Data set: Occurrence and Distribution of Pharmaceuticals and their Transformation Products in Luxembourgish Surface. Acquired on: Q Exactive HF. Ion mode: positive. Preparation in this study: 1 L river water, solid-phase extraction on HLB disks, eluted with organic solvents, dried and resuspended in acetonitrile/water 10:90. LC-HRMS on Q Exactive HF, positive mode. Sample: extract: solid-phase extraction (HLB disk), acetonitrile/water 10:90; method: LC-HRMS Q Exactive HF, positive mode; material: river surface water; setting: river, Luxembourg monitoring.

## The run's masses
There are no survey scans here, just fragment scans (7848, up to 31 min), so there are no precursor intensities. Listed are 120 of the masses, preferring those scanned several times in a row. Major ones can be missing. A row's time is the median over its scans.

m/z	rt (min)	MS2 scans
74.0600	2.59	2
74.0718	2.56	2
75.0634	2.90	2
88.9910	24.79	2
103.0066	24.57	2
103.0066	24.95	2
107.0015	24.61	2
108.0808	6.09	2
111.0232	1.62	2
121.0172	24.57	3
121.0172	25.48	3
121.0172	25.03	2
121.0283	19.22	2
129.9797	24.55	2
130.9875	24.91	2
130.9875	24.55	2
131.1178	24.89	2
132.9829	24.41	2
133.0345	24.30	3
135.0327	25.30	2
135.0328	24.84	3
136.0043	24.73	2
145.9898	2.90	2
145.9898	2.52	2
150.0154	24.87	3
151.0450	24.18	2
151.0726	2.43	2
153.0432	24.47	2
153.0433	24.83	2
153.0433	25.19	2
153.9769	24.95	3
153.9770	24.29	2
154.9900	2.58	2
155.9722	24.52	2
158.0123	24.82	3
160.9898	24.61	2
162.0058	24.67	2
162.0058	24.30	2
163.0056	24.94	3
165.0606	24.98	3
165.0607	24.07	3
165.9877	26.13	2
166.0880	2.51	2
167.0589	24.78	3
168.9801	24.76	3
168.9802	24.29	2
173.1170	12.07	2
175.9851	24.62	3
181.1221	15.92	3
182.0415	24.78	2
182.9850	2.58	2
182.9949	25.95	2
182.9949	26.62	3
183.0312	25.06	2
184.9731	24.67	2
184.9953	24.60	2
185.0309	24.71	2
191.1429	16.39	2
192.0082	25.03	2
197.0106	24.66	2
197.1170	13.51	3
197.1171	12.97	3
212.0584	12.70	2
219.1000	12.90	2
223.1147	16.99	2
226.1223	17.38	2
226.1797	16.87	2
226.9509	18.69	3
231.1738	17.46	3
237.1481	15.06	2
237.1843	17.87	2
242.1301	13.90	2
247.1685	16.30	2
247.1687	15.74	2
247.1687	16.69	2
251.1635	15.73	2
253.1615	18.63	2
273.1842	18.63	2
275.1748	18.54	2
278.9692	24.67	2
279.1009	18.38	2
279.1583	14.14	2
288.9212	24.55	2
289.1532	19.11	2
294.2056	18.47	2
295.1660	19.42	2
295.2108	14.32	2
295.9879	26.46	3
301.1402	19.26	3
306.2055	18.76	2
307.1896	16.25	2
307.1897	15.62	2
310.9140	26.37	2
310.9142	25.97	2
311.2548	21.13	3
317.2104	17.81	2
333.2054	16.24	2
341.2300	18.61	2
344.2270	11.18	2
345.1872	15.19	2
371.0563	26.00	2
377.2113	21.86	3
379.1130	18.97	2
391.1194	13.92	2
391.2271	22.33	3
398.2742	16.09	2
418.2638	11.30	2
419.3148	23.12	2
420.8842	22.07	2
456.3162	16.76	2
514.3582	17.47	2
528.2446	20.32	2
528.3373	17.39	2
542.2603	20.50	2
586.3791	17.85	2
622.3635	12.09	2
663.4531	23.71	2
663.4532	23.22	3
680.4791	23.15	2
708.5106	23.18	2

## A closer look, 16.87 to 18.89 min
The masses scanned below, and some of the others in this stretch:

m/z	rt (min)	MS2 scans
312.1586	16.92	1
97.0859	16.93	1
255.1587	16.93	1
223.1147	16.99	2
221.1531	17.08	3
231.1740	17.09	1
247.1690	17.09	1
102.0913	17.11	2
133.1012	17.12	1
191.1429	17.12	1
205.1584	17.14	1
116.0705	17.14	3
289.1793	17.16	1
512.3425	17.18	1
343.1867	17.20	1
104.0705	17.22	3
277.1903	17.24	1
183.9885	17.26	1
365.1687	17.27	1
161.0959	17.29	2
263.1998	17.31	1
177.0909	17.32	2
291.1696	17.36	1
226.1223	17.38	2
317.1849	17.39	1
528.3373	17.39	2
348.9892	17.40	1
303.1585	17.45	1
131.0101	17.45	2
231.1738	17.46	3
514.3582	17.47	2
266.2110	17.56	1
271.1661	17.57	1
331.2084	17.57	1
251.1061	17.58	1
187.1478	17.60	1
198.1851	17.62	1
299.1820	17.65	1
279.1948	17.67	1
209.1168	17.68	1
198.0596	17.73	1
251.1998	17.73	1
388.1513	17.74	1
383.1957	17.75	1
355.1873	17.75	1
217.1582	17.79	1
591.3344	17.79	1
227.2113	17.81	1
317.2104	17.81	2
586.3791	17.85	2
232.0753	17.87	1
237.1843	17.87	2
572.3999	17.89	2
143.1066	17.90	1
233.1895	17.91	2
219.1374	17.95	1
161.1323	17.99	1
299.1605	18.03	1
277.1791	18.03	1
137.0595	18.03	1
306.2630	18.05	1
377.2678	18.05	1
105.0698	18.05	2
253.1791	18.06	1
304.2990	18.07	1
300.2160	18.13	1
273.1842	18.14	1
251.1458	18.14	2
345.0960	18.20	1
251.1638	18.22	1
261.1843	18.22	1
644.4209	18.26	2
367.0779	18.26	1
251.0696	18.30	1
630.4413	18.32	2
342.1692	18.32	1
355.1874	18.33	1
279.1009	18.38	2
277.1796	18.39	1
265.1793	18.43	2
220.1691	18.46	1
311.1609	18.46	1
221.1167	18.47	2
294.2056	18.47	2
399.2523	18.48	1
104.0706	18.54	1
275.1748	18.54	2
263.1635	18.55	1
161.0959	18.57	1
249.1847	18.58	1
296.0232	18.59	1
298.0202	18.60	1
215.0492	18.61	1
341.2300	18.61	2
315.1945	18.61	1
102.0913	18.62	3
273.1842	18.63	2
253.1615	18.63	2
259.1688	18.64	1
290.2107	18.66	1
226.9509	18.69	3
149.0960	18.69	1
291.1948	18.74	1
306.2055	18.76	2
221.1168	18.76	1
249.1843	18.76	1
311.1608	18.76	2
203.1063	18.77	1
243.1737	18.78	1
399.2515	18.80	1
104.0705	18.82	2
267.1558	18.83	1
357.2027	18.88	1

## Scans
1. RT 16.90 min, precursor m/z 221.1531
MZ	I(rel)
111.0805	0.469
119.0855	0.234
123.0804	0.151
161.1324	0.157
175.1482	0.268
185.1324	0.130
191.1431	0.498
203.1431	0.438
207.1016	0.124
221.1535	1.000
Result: The ion is C14H21O2+.
Peak assignments:
- 111.0805 = C7H11O+
- 119.0855 = C9H11+
- 123.0804 = C8H11O+ (loss of C6H10O)
- 161.1324 = C12H17+ (loss of C2H4O2)
- 175.1482 = C13H19+ (loss of CH2O2)
- 185.1324 = C14H17+ (loss of 2 H2O)
- 191.1431 = C13H19O+ (loss of CH2O)
- 203.1431 = C14H19O+ (loss of H2O)
- 221.1535 = precursor

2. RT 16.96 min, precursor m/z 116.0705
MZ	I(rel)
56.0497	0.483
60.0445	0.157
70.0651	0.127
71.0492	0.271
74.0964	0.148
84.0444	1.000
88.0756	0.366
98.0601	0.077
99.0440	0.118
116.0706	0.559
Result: The ion is C5H10NO2+.
Peak assignments:
- 56.0497 = C3H6N+ (loss of C2H4O2)
- 60.0445 = C2H6NO+ (loss of C3H4O)
- 70.0651 = C4H8N+ (loss of CH2O2)
- 71.0492 = C4H7O+ (loss of CH3NO)
- 84.0444 = C4H6NO+ (loss of CH4O)
- 88.0756 = C4H10NO+ (loss of CO)
- 98.0601 = C5H8NO+ (loss of H2O)
- 99.0440 = C5H7O2+ (loss of NH3)
- 116.0706 = precursor

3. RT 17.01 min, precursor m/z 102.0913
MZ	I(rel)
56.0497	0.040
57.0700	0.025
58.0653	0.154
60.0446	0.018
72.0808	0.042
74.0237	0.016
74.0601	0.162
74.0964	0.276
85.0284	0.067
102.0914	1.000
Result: The ion is C5H12NO+.
Peak assignments:
- 56.0497 = C3H6N+ (loss of C2H6O)
- 57.0700 = C4H9+ (loss of CH3NO)
- 58.0653 = C3H8N+ (loss of C2H4O)
- 60.0446 = C2H6NO+ (loss of C3H6)
- 72.0808 = C4H10N+ (loss of CH2O)
- 74.0601 = C3H8NO+ (loss of C2H4)
- 74.0964 = C4H12N+ (loss of CO)
- 102.0914 = precursor

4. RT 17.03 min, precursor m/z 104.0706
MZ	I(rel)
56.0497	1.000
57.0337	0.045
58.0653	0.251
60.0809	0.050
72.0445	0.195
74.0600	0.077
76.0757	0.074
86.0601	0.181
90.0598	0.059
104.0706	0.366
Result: The ion is C4H10NO2+.
Peak assignments:
- 56.0497 = C3H6N+ (loss of CH4O2)
- 57.0337 = C3H5O+ (loss of CH5NO)
- 58.0653 = C3H8N+ (loss of CH2O2)
- 60.0809 = C3H10N+ (loss of CO2)
- 72.0445 = C3H6NO+ (loss of CH4O)
- 74.0600 = C3H8NO+ (loss of CH2O)
- 76.0757 = C3H10NO+ (loss of CO)
- 86.0601 = C4H8NO+ (loss of H2O)
- 104.0706 = precursor

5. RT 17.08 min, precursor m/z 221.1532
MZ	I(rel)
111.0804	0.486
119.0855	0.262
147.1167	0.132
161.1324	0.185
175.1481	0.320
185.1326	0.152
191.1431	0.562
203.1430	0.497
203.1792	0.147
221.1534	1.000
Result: The ion is C14H21O2+.
Peak assignments:
- 111.0804 = C7H11O+
- 119.0855 = C9H11+
- 147.1167 = C11H15+ (loss of C3H6O2)
- 161.1324 = C12H17+ (loss of C2H4O2)
- 175.1481 = C13H19+ (loss of CH2O2)
- 185.1326 = C14H17+ (loss of 2 H2O)
- 191.1431 = C13H19O+ (loss of CH2O)
- 203.1430 = C14H19O+ (loss of H2O)
- 221.1534 = precursor

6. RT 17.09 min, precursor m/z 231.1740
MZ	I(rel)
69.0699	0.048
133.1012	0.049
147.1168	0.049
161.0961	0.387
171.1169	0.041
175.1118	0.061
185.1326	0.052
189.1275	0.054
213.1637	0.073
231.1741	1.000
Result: The ion is C16H23O+.
Peak assignments:
- 69.0699 = C5H9+
- 133.1012 = C10H13+ (loss of C6H10O)
- 147.1168 = C11H15+ (loss of C5H8O)
- 161.0961 = C11H13O+ (loss of C5H10)
- 171.1169 = C13H15+ (loss of C3H8O)
- 175.1118 = C12H15O+ (loss of C4H8)
- 185.1326 = C14H17+ (loss of C2H6O)
- 189.1275 = C13H17O+ (loss of C3H6)
- 213.1637 = C16H21+ (loss of H2O)
- 231.1741 = precursor

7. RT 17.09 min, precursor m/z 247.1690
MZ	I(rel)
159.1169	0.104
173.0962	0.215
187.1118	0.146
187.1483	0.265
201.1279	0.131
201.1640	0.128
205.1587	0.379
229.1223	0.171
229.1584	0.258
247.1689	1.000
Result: The ion is C16H23O2+.
Peak assignments:
- 159.1169 = C12H15+ (loss of C4H8O2)
- 173.0962 = C12H13O+ (loss of C4H10O)
- 187.1118 = C13H15O+ (loss of C3H8O)
- 187.1483 = C14H19+ (loss of C2H4O2)
- 201.1279 = C14H17O+ (loss of C2H6O)
- 201.1640 = C15H21+ (loss of CH2O2)
- 205.1587 = C14H21O+ (loss of C2H2O)
- 229.1584 = C16H21O+ (loss of H2O)
- 247.1689 = precursor

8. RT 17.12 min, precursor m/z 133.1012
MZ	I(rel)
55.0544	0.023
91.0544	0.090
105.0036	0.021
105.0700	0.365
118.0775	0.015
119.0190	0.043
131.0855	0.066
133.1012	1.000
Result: The ion is C10H13+.
Peak assignments:
- 55.0544 = C4H7+ (loss of C6H6)
- 91.0544 = C7H7+ (loss of C3H6)
- 105.0700 = C8H9+ (loss of C2H4)
- 133.1012 = precursor

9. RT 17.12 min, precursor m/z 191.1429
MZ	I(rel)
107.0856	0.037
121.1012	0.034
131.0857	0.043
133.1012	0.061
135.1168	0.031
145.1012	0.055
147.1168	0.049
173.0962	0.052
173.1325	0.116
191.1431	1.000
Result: The ion is C13H19O+.
Peak assignments:
- 107.0856 = C8H11+ (loss of C5H8O)
- 121.1012 = C9H13+ (loss of C4H6O)
- 131.0857 = C10H11+ (loss of C3H8O)
- 133.1012 = C10H13+ (loss of C3H6O)
- 135.1168 = C10H15+ (loss of C3H4O)
- 145.1012 = C11H13+ (loss of C2H6O)
- 147.1168 = C11H15+ (loss of C2H4O)
- 173.1325 = C13H17+ (loss of H2O)
- 191.1431 = precursor

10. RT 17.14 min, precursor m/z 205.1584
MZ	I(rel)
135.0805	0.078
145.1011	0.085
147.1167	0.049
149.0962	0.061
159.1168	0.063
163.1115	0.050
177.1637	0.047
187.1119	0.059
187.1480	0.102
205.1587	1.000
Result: The ion is C14H21O+.
Peak assignments:
- 135.0805 = C9H11O+ (loss of C5H10)
- 145.1011 = C11H13+ (loss of C3H8O)
- 147.1167 = C11H15+ (loss of C3H6O)
- 149.0962 = C10H13O+ (loss of C4H8)
- 159.1168 = C12H15+ (loss of C2H6O)
- 163.1115 = C11H15O+ (loss of C3H6)
- 177.1637 = C13H21+ (loss of CO)
- 187.1480 = C14H19+ (loss of H2O)
- 205.1587 = precursor

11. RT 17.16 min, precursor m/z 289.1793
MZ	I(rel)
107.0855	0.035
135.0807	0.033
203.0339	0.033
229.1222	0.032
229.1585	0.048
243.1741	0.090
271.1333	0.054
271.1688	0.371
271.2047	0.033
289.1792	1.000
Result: The ion is C18H25O3+.
Peak assignments:
- 107.0855 = C8H11+
- 135.0807 = C9H11O+
- 229.1222 = C15H17O2+ (loss of C3H8O)
- 229.1585 = C16H21O+ (loss of C2H4O2)
- 243.1741 = C17H23O+ (loss of CH2O2)
- 271.1688 = C18H23O2+ (loss of H2O)
- 289.1792 = precursor

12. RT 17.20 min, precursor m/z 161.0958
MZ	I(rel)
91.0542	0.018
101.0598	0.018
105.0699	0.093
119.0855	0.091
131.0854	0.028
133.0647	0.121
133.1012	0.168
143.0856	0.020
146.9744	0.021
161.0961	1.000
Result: The ion is C11H13O+. Possibly formed in the source.
Peak assignments:
- 91.0542 = C7H7+ (loss of C4H6O)
- 105.0699 = C8H9+ (loss of C3H4O)
- 119.0855 = C9H11+ (loss of C2H2O)
- 131.0854 = C10H11+ (loss of CH2O)
- 133.0647 = C9H9O+ (loss of C2H4)
- 133.1012 = C10H13+ (loss of CO)
- 143.0856 = C11H11+ (loss of H2O)
- 161.0961 = precursor

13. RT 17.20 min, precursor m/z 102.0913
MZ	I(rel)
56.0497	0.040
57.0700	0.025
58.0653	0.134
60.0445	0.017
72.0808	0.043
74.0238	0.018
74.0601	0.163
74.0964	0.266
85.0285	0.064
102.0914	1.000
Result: The ion is C5H12NO+.
Peak assignments:
- 56.0497 = C3H6N+ (loss of C2H6O)
- 57.0700 = C4H9+ (loss of CH3NO)
- 58.0653 = C3H8N+ (loss of C2H4O)
- 60.0445 = C2H6NO+ (loss of C3H6)
- 72.0808 = C4H10N+ (loss of CH2O)
- 74.0601 = C3H8NO+ (loss of C2H4)
- 74.0964 = C4H12N+ (loss of CO)
- 102.0914 = precursor

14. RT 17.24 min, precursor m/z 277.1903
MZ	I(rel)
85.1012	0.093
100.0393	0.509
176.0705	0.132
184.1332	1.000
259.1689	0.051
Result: Ion C16H25N2O2+, likely [M+H]+ of C16H24N2O2; structure open.
Peak assignments:
- 85.1012 = C6H13+
- 100.0393 = C4H6NO2+
- 176.0705 = C10H10NO2+
- 184.1332 = C10H18NO2+ (loss of C6H7N)
Candidates for C16H24N2O2 [M+H]+, with the chance of each:
- N-hexyl-N'-phenylbutanediamide, CCCCCCNC(=O)CCC(=O)Nc1ccccc1, p=0.33
- not listed, p=0.67

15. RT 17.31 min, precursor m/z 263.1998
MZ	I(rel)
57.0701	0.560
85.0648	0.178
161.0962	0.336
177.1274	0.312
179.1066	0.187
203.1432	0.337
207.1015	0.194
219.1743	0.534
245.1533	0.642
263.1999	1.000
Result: The ion is C17H27O2+. Likely class: Benzene and substituted derivatives.
Peak assignments:
- 57.0701 = C4H9+
- 85.0648 = C5H9O+
- 161.0962 = C11H13O+
- 177.1274 = C12H17O+ (loss of C5H10O)
- 179.1066 = C11H15O2+ (loss of C6H12)
- 203.1432 = C14H19O+ (loss of C3H8O)
- 219.1743 = C15H23O+ (loss of C2H4O)
- 263.1999 = precursor

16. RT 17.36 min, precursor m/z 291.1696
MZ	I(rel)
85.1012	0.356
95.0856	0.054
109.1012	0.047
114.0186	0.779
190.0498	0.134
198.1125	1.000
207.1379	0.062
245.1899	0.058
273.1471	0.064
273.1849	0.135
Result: Ion formula probably C16H23N2O3+.
Peak assignments:
- 85.1012 = C6H13+
- 95.0856 = C7H11+
- 109.1012 = C8H13+
- 114.0186 = C4H4NO3+
- 190.0498 = C10H8NO3+
- 198.1125 = C10H16NO3+ (loss of C6H7N)
- 207.1379 = C13H19O2+ (loss of C3H4N2O)

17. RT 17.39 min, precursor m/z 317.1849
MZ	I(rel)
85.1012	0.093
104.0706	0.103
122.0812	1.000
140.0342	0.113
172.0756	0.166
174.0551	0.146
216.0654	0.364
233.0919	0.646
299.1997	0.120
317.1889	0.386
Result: Ranked ion formulas (unconfirmed): C18H25N2O3+, score 0.16. Low-mass fragments fit 140.0342 C6H6NO3+, 122.0812 C4H12NO3+, 104.0706 C4H10NO2+, 85.1012 C6H13+.

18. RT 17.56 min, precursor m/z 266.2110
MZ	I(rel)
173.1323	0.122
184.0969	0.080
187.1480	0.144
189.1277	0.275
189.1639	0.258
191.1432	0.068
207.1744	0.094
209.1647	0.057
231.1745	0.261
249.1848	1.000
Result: The ion is C16H28NO2+.
Peak assignments:
- 173.1323 = C13H17+
- 187.1480 = C14H19+
- 189.1277 = C13H17O+
- 189.1639 = C14H21+ (loss of C2H7NO2)
- 191.1432 = C13H19O+ (loss of C3H9NO)
- 207.1744 = C14H23O+ (loss of C2H5NO)
- 231.1745 = C16H23O+ (loss of H2O + NH3)
- 249.1848 = C16H25O2+ (loss of NH3)

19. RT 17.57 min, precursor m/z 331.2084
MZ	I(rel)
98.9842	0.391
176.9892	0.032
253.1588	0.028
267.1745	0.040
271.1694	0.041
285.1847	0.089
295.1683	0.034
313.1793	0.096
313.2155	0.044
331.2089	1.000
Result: No annotation.

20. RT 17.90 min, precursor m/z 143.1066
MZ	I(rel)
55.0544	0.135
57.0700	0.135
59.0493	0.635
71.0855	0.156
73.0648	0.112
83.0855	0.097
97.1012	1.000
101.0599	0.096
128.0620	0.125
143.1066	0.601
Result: Ion C8H15O2+, likely [M+H]+ of C8H14O2; structure open.
Peak assignments:
- 55.0544 = C4H7+ (loss of C4H8O2)
- 57.0700 = C4H9+ (loss of C4H6O2)
- 59.0493 = C3H7O+ (loss of C5H8O)
- 71.0855 = C5H11+ (loss of C3H4O2)
- 73.0648 = C4H9O+ (loss of C4H6O)
- 83.0855 = C6H11+ (loss of C2H4O2)
- 97.1012 = C7H13+ (loss of CH2O2)
- 101.0599 = C5H9O2+ (loss of C3H6)
- 143.1066 = precursor

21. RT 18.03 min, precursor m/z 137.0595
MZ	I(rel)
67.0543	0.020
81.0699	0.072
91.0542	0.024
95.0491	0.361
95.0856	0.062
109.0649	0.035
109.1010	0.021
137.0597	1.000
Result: The ion is C8H9O2+.
Peak assignments:
- 67.0543 = C5H7+ (loss of C3H2O2)
- 81.0699 = C6H9+ (loss of C2O2)
- 91.0542 = C7H7+ (loss of CH2O2)
- 95.0491 = C6H7O+ (loss of C2H2O)
- 109.0649 = C7H9O+ (loss of CO)
- 137.0597 = precursor

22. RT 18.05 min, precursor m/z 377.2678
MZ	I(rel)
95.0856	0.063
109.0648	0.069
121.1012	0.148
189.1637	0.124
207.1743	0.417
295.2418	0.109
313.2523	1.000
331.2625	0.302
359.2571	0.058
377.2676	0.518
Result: The ion is C23H37O4+.
Peak assignments:
- 95.0856 = C7H11+
- 109.0648 = C7H9O+
- 121.1012 = C9H13+
- 189.1637 = C14H21+
- 207.1743 = C14H23O+
- 295.2418 = C22H31+
- 313.2523 = C22H33O+ (loss of CH2O2 + H2O)
- 331.2625 = C22H35O2+ (loss of CH2O2)
- 359.2571 = C23H35O3+ (loss of H2O)
- 377.2676 = precursor

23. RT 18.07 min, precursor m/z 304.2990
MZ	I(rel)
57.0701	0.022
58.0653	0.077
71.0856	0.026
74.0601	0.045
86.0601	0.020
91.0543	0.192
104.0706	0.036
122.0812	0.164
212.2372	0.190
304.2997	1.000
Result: The ion is C21H38N+.
Peak assignments:
- 57.0701 = C4H9+
- 58.0653 = C3H8N+
- 71.0856 = C5H11+
- 91.0543 = C7H7+
- 212.2372 = C14H30N+ (loss of C7H8)
- 304.2997 = precursor

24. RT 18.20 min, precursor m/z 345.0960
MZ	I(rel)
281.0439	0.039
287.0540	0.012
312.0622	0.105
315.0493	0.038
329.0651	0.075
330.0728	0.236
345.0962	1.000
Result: [M+H]+ of santin (C18H16O7); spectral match. COc1ccc(-c2oc3cc(O)c(OC)c(O)c3c(=O)c2OC)cc1.
Peak assignments:
- 281.0439 = C16H9O5+
- 287.0540 = C15H11O6+ (loss of C3H6O)
- 312.0622 = C17H12O6+•
- 315.0493 = C16H11O7+ (loss of C2H6)
- 329.0651 = C17H13O7+ (loss of CH4)
- 330.0728 = C17H14O7+•
- 345.0962 = precursor

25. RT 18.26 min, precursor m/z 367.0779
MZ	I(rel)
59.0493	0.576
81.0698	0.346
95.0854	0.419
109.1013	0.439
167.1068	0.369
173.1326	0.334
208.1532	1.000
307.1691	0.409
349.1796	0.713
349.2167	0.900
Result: Comes out with scan 24, and the two masses fit one molecule, C18H16O7, as [M+H]+ there and [M+Na]+ here. The ion is then C18H16NaO7+.

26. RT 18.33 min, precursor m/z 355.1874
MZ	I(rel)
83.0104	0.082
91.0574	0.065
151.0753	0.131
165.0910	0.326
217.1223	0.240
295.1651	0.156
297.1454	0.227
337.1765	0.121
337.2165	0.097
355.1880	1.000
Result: The ion is C20H28NaO4+. Another ion of the same compound would help confirm this.
Peak assignments:
- 83.0104 = C2H4NaO2+
- 151.0753 = C9H11O2+
- 165.0910 = C10H13O2+
- 217.1223 = C14H17O2+
- 297.1454 = C17H22NaO3+ (loss of C3H6O)
- 337.1765 = C20H26NaO3+ (loss of H2O)
- 355.1880 = precursor

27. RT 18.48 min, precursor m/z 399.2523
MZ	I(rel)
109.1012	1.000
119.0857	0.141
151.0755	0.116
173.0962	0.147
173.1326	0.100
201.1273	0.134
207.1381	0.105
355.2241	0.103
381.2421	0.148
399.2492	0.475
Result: The ion is C25H35O4+. Likely class: Prenol lipids.
Peak assignments:
- 109.1012 = C8H13+
- 119.0857 = C9H11+
- 151.0755 = C9H11O2+
- 173.0962 = C12H13O+
- 173.1326 = C13H17+
- 201.1273 = C14H17O+
- 207.1381 = C13H19O2+
- 381.2421 = C25H33O3+ (loss of H2O)
- 399.2492 = precursor

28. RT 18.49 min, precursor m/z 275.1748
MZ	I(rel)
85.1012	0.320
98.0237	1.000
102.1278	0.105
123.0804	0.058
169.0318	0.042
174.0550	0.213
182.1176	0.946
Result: Ion C16H23N2O2+, likely [M+H]+ of C16H22N2O2; structure open.
Peak assignments:
- 85.1012 = C6H13+
- 98.0237 = C4H4NO2+
- 102.1278 = C6H16N+
- 123.0804 = C8H11O+
- 174.0550 = C10H8NO2+
- 182.1176 = C10H16NO2+ (loss of C6H7N)

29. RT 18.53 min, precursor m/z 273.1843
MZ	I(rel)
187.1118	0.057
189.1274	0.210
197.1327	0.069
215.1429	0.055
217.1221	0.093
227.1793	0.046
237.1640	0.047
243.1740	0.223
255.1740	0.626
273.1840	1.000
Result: The ion is C18H25O2+.
Peak assignments:
- 187.1118 = C13H15O+ (loss of C5H10O)
- 189.1274 = C13H17O+ (loss of C5H8O)
- 197.1327 = C15H17+ (loss of C3H8O2)
- 215.1429 = C15H19O+ (loss of C3H6O)
- 217.1221 = C14H17O2+ (loss of C4H8)
- 227.1793 = C17H23+ (loss of CH2O2)
- 237.1640 = C18H21+ (loss of 2 H2O)
- 243.1740 = C17H23O+ (loss of CH2O)
- 255.1740 = C18H23O+ (loss of H2O)
- 273.1840 = precursor

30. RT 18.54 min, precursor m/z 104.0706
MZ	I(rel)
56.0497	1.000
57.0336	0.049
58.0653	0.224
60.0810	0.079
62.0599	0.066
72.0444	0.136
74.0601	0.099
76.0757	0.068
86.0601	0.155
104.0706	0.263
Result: The ion is C4H10NO2+.
Peak assignments:
- 56.0497 = C3H6N+ (loss of CH4O2)
- 57.0336 = C3H5O+ (loss of CH5NO)
- 58.0653 = C3H8N+ (loss of CH2O2)
- 60.0810 = C3H10N+ (loss of CO2)
- 62.0599 = C2H8NO+ (loss of C2H2O)
- 72.0444 = C3H6NO+ (loss of CH4O)
- 74.0601 = C3H8NO+ (loss of CH2O)
- 76.0757 = C3H10NO+ (loss of CO)
- 86.0601 = C4H8NO+ (loss of H2O)
- 104.0706 = precursor

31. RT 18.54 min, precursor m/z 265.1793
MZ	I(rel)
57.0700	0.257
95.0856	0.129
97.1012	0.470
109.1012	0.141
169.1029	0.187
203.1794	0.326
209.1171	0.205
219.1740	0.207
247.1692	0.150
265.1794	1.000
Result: The ion is C16H25O3+.
Peak assignments:
- 57.0700 = C4H9+
- 95.0856 = C7H11+
- 97.1012 = C7H13+
- 109.1012 = C8H13+
- 203.1794 = C15H23+ (loss of CH2O3)
- 209.1171 = C12H17O3+ (loss of C4H8)
- 219.1740 = C15H23O+ (loss of CH2O2)
- 247.1692 = C16H23O2+ (loss of H2O)
- 265.1794 = precursor

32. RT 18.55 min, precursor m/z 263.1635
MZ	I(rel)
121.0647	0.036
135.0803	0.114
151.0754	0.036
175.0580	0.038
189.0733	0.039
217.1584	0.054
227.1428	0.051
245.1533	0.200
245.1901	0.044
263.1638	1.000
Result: Likely CC1CCCC=CC2CC(O)CC2C(O)C=CC(=O)O1 (C16H24O4, [M+H-H2O]+).
Peak assignments:
- 121.0647 = C8H9O+
- 135.0803 = C9H11O+
- 151.0754 = C9H11O2+
- 217.1584 = C15H21O+ (loss of CH2O2)
- 227.1428 = C16H19O+ (loss of 2 H2O)
- 245.1533 = C16H21O2+ (loss of H2O)
- 263.1638 = precursor
Candidates for C16H24O4 [M+H-H2O]+, with the chance of each:
- CC1CCCC=CC2CC(O)CC2C(O)C=CC(=O)O1, p=0.78
- not listed, p=0.22

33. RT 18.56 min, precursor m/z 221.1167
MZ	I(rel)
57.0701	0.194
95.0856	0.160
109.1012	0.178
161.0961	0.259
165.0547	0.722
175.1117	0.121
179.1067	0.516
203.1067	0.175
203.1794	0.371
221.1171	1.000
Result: The ion is C13H17O3+.
Peak assignments:
- 57.0701 = C4H9+
- 95.0856 = C7H11+
- 109.1012 = C8H13+
- 161.0961 = C11H13O+ (loss of C2H4O2)
- 165.0547 = C9H9O3+ (loss of C4H8)
- 175.1117 = C12H15O+ (loss of CH2O2)
- 179.1067 = C11H15O2+ (loss of C2H2O)
- 203.1067 = C13H15O2+ (loss of H2O)
- 221.1171 = precursor

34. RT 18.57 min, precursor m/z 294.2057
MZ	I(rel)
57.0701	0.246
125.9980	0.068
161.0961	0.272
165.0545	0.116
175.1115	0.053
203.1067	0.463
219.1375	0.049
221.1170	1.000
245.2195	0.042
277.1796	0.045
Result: The ion is C17H28NO3+.
Peak assignments:
- 57.0701 = C4H9+
- 161.0961 = C11H13O+
- 165.0545 = C9H9O3+
- 175.1115 = C12H15O+
- 219.1375 = C14H19O2+ (loss of C3H9NO)
- 221.1170 = C13H17O3+ (loss of C4H11N)
- 277.1796 = C17H25O3+ (loss of NH3)

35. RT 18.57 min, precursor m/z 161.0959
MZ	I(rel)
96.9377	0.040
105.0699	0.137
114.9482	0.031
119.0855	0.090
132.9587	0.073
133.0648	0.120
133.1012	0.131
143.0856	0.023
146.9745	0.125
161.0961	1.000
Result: The ion is C11H13O+.
Peak assignments:
- 105.0699 = C8H9+ (loss of C3H4O)
- 119.0855 = C9H11+ (loss of C2H2O)
- 133.0648 = C9H9O+ (loss of C2H4)
- 133.1012 = C10H13+ (loss of CO)
- 143.0856 = C11H11+ (loss of H2O)
- 161.0961 = precursor

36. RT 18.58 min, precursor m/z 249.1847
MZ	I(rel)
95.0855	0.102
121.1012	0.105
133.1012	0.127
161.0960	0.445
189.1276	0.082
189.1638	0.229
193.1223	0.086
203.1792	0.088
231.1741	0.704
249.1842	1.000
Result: Ion C16H25O2+, likely [M+H]+ of C16H24O2; structure open.
Peak assignments:
- 95.0855 = C7H11+
- 121.1012 = C9H13+
- 133.1012 = C10H13+
- 161.0960 = C11H13O+ (loss of C5H12O)
- 189.1276 = C13H17O+ (loss of C3H8O)
- 189.1638 = C14H21+ (loss of C2H4O2)
- 193.1223 = C12H17O2+ (loss of C4H8)
- 203.1792 = C15H23+ (loss of CH2O2)
- 231.1741 = C16H23O+ (loss of H2O)
- 249.1842 = precursor

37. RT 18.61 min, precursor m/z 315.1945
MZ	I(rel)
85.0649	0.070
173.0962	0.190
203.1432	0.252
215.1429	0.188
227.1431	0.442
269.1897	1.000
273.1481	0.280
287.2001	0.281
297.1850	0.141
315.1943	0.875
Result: The ion is C20H27O3+.
Peak assignments:
- 85.0649 = C5H9O+
- 173.0962 = C12H13O+
- 203.1432 = C14H19O+
- 215.1429 = C15H19O+
- 227.1431 = C16H19O+ (loss of C4H8O2)
- 269.1897 = C19H25O+ (loss of CH2O2)
- 273.1481 = C17H21O3+ (loss of C3H6)
- 287.2001 = C19H27O2+ (loss of CO)
- 297.1850 = C20H25O2+ (loss of H2O)
- 315.1943 = precursor

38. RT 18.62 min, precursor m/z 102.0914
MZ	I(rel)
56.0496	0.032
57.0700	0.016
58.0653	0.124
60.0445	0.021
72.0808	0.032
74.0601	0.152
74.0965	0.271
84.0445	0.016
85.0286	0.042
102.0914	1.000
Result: The ion is C5H12NO+.
Peak assignments:
- 56.0496 = C3H6N+ (loss of C2H6O)
- 57.0700 = C4H9+ (loss of CH3NO)
- 58.0653 = C3H8N+ (loss of C2H4O)
- 60.0445 = C2H6NO+ (loss of C3H6)
- 72.0808 = C4H10N+ (loss of CH2O)
- 74.0601 = C3H8NO+ (loss of C2H4)
- 74.0965 = C4H12N+ (loss of CO)
- 102.0914 = precursor

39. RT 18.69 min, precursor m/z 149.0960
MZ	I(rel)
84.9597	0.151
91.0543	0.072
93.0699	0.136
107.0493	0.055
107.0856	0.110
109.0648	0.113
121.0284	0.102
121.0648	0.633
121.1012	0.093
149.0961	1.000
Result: The ion is C10H13O+.
Peak assignments:
- 91.0543 = C7H7+ (loss of C3H6O)
- 93.0699 = C7H9+ (loss of C3H4O)
- 107.0493 = C7H7O+ (loss of C3H6)
- 107.0856 = C8H11+ (loss of C2H2O)
- 109.0648 = C7H9O+ (loss of C3H4)
- 121.0648 = C8H9O+ (loss of C2H4)
- 121.1012 = C9H13+ (loss of CO)
- 149.0961 = precursor

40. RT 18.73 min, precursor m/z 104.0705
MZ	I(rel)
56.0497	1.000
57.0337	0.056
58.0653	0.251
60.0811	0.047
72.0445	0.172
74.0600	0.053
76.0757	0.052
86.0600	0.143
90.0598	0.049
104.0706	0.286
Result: The ion is C4H10NO2+.
Peak assignments:
- 56.0497 = C3H6N+ (loss of CH4O2)
- 57.0337 = C3H5O+ (loss of CH5NO)
- 58.0653 = C3H8N+ (loss of CH2O2)
- 60.0811 = C3H10N+ (loss of CO2)
- 72.0445 = C3H6NO+ (loss of CH4O)
- 74.0600 = C3H8NO+ (loss of CH2O)
- 76.0757 = C3H10NO+ (loss of CO)
- 86.0600 = C4H8NO+ (loss of H2O)
- 104.0706 = precursor

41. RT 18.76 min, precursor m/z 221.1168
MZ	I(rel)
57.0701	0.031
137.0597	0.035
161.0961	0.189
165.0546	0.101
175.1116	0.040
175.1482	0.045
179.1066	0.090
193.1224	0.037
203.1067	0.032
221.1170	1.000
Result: The ion is C13H17O3+.
Peak assignments:
- 57.0701 = C4H9+
- 137.0597 = C8H9O2+ (loss of C5H8O)
- 161.0961 = C11H13O+ (loss of C2H4O2)
- 165.0546 = C9H9O3+ (loss of C4H8)
- 175.1116 = C12H15O+ (loss of CH2O2)
- 179.1066 = C11H15O2+ (loss of C2H2O)
- 193.1224 = C12H17O2+ (loss of CO)
- 203.1067 = C13H15O2+ (loss of H2O)
- 221.1170 = precursor

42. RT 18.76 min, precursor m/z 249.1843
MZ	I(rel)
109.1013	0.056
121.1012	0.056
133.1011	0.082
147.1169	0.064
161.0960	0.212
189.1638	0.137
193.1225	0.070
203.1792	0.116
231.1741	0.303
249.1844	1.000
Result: The ion is C16H25O2+.
Peak assignments:
- 109.1013 = C8H13+
- 121.1012 = C9H13+
- 133.1011 = C10H13+
- 147.1169 = C11H15+
- 161.0960 = C11H13O+ (loss of C5H12O)
- 189.1638 = C14H21+ (loss of C2H4O2)
- 193.1225 = C12H17O2+ (loss of C4H8)
- 203.1792 = C15H23+ (loss of CH2O2)
- 231.1741 = C16H23O+ (loss of H2O)
- 249.1844 = precursor

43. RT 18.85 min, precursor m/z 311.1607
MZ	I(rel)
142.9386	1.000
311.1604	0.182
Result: Ion formula probably C18H24NaO3+. Another ion of the same compound would help confirm this. Some main peaks are unassigned, so the spectrum may be mixed.

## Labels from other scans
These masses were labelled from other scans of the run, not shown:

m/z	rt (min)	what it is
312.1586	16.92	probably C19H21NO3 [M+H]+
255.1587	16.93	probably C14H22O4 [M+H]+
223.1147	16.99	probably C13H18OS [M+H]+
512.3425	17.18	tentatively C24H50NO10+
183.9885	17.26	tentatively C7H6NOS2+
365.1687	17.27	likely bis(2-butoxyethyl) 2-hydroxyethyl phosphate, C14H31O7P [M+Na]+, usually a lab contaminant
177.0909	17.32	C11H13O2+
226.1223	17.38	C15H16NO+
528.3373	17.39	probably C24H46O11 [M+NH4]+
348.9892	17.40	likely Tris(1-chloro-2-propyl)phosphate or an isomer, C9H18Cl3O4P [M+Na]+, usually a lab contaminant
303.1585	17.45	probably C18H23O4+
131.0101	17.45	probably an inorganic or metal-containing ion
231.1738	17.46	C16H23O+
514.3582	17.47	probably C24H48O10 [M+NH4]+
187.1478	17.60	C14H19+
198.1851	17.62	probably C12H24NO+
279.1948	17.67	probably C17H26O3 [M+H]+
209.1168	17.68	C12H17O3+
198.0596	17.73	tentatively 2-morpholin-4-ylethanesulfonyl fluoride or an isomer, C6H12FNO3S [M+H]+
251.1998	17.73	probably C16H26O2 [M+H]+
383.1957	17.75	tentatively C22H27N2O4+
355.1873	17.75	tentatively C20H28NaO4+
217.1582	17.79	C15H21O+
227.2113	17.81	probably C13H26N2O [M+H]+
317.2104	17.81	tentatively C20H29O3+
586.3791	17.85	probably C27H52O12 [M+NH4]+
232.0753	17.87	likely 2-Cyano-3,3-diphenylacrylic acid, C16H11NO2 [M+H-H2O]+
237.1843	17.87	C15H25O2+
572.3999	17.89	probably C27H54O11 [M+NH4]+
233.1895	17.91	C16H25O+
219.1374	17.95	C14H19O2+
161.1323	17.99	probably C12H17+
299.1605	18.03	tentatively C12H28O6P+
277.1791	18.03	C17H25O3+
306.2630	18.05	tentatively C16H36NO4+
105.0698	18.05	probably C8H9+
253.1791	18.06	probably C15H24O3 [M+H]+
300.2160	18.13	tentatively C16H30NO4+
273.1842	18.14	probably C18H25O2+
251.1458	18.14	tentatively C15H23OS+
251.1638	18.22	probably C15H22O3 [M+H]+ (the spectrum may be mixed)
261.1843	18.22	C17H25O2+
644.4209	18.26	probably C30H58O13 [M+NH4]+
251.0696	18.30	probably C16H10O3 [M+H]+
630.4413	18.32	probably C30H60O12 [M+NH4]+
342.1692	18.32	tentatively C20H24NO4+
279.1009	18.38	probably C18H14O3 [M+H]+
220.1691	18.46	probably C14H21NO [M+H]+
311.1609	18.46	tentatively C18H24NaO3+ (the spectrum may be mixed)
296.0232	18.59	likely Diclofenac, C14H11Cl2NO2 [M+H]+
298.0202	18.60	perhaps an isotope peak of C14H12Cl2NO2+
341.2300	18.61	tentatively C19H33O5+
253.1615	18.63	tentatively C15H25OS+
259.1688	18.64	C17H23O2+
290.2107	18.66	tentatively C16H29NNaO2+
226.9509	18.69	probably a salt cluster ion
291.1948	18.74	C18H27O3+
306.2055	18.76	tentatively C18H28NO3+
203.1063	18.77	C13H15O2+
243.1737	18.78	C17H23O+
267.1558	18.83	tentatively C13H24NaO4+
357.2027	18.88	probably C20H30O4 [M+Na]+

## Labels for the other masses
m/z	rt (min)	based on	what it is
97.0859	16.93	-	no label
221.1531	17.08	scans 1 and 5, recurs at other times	C14H21O2+ (perhaps background, or a peak's tail)
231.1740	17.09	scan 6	C16H23O+
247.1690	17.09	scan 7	C16H23O2+
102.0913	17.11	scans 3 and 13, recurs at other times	C5H12NO+ (perhaps background, or a peak's tail)
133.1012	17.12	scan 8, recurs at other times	C10H13+ (perhaps background, or a peak's tail)
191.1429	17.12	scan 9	C13H19O+
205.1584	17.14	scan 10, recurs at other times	C14H21O+ (perhaps background, or a peak's tail)
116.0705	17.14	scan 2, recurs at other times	C5H10NO2+ (perhaps background, or a peak's tail)
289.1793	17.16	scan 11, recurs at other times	C18H25O3+ (perhaps background, or a peak's tail)
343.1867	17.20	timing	probably [M+H]+ of the molecule that gives 365.1687 (likely bis(2-butoxyethyl) 2-hydroxyethyl phosphate), usually a lab contaminant
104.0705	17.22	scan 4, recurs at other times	C4H10NO2+ (perhaps background, or a peak's tail)
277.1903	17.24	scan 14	probably C16H24N2O2 [M+H]+
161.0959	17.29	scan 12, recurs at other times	C11H13O+ (perhaps background, or a peak's tail)
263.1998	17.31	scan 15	C17H27O2+
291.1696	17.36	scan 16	tentatively C16H23N2O3+
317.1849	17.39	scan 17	no label
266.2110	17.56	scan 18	C16H28NO2+
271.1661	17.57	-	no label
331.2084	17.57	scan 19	no label
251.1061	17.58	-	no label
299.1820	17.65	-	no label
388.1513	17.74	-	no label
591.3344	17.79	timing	probably [M+Na]+ of the molecule that gives 586.3791 (C27H52O12)
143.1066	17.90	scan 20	probably C8H14O2 [M+H]+
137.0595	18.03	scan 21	C8H9O2+
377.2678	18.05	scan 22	C23H37O4+
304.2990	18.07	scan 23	C21H38N+
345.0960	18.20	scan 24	putatively santin, C18H16O7 [M+H]+
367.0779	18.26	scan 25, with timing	probably [M+Na]+ of the molecule that gives 345.0960 (putatively santin)
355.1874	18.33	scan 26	probably C20H28NaO4+
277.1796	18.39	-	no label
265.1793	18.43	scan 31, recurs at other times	C16H25O3+ (perhaps background, or a peak's tail)
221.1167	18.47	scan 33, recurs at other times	C13H17O3+ (perhaps background, or a peak's tail)
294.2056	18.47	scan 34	C17H28NO3+
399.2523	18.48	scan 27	C25H35O4+
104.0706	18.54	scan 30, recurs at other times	C4H10NO2+ (perhaps background, or a peak's tail)
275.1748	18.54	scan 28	probably C16H22N2O2 [M+H]+
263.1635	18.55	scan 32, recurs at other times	likely CC1CCCC=CC2CC(O)CC2C(O)C=CC(=O)O1, C16H24O4 [M+H-H2O]+ (perhaps background, or a peak's tail)
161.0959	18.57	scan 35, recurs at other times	C11H13O+ (perhaps background, or a peak's tail)
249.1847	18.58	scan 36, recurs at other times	probably C16H24O2 [M+H]+ (perhaps background, or a peak's tail)
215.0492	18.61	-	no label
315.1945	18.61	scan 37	C20H27O3+
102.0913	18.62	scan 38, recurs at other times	C5H12NO+ (perhaps background, or a peak's tail)
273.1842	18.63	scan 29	C18H25O2+
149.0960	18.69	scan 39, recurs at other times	C10H13O+ (perhaps background, or a peak's tail)
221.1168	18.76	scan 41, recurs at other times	C13H17O3+ (perhaps background, or a peak's tail)
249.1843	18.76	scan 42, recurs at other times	C16H25O2+ (perhaps background, or a peak's tail)
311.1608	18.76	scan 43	tentatively C18H24NaO3+ (the spectrum may be mixed)
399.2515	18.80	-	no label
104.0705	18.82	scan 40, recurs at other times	C4H10NO2+ (perhaps background, or a peak's tail)

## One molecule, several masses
- At 17.27 min, 2 masses probably come from one molecule, likely bis(2-butoxyethyl) 2-hydroxyethyl phosphate (C14H31O7P), usually a lab contaminant: 365.1687 [M+Na]+ and 343.1867 [M+H]+.
- At 17.85 min, 2 masses probably come from one molecule, C27H52O12: 586.3791 [M+NH4]+ and 591.3344 [M+Na]+.
- At 18.20 min, 2 masses probably come from one molecule, putatively santin (C18H16O7): 345.0960 [M+H]+ and 367.0779 [M+Na]+.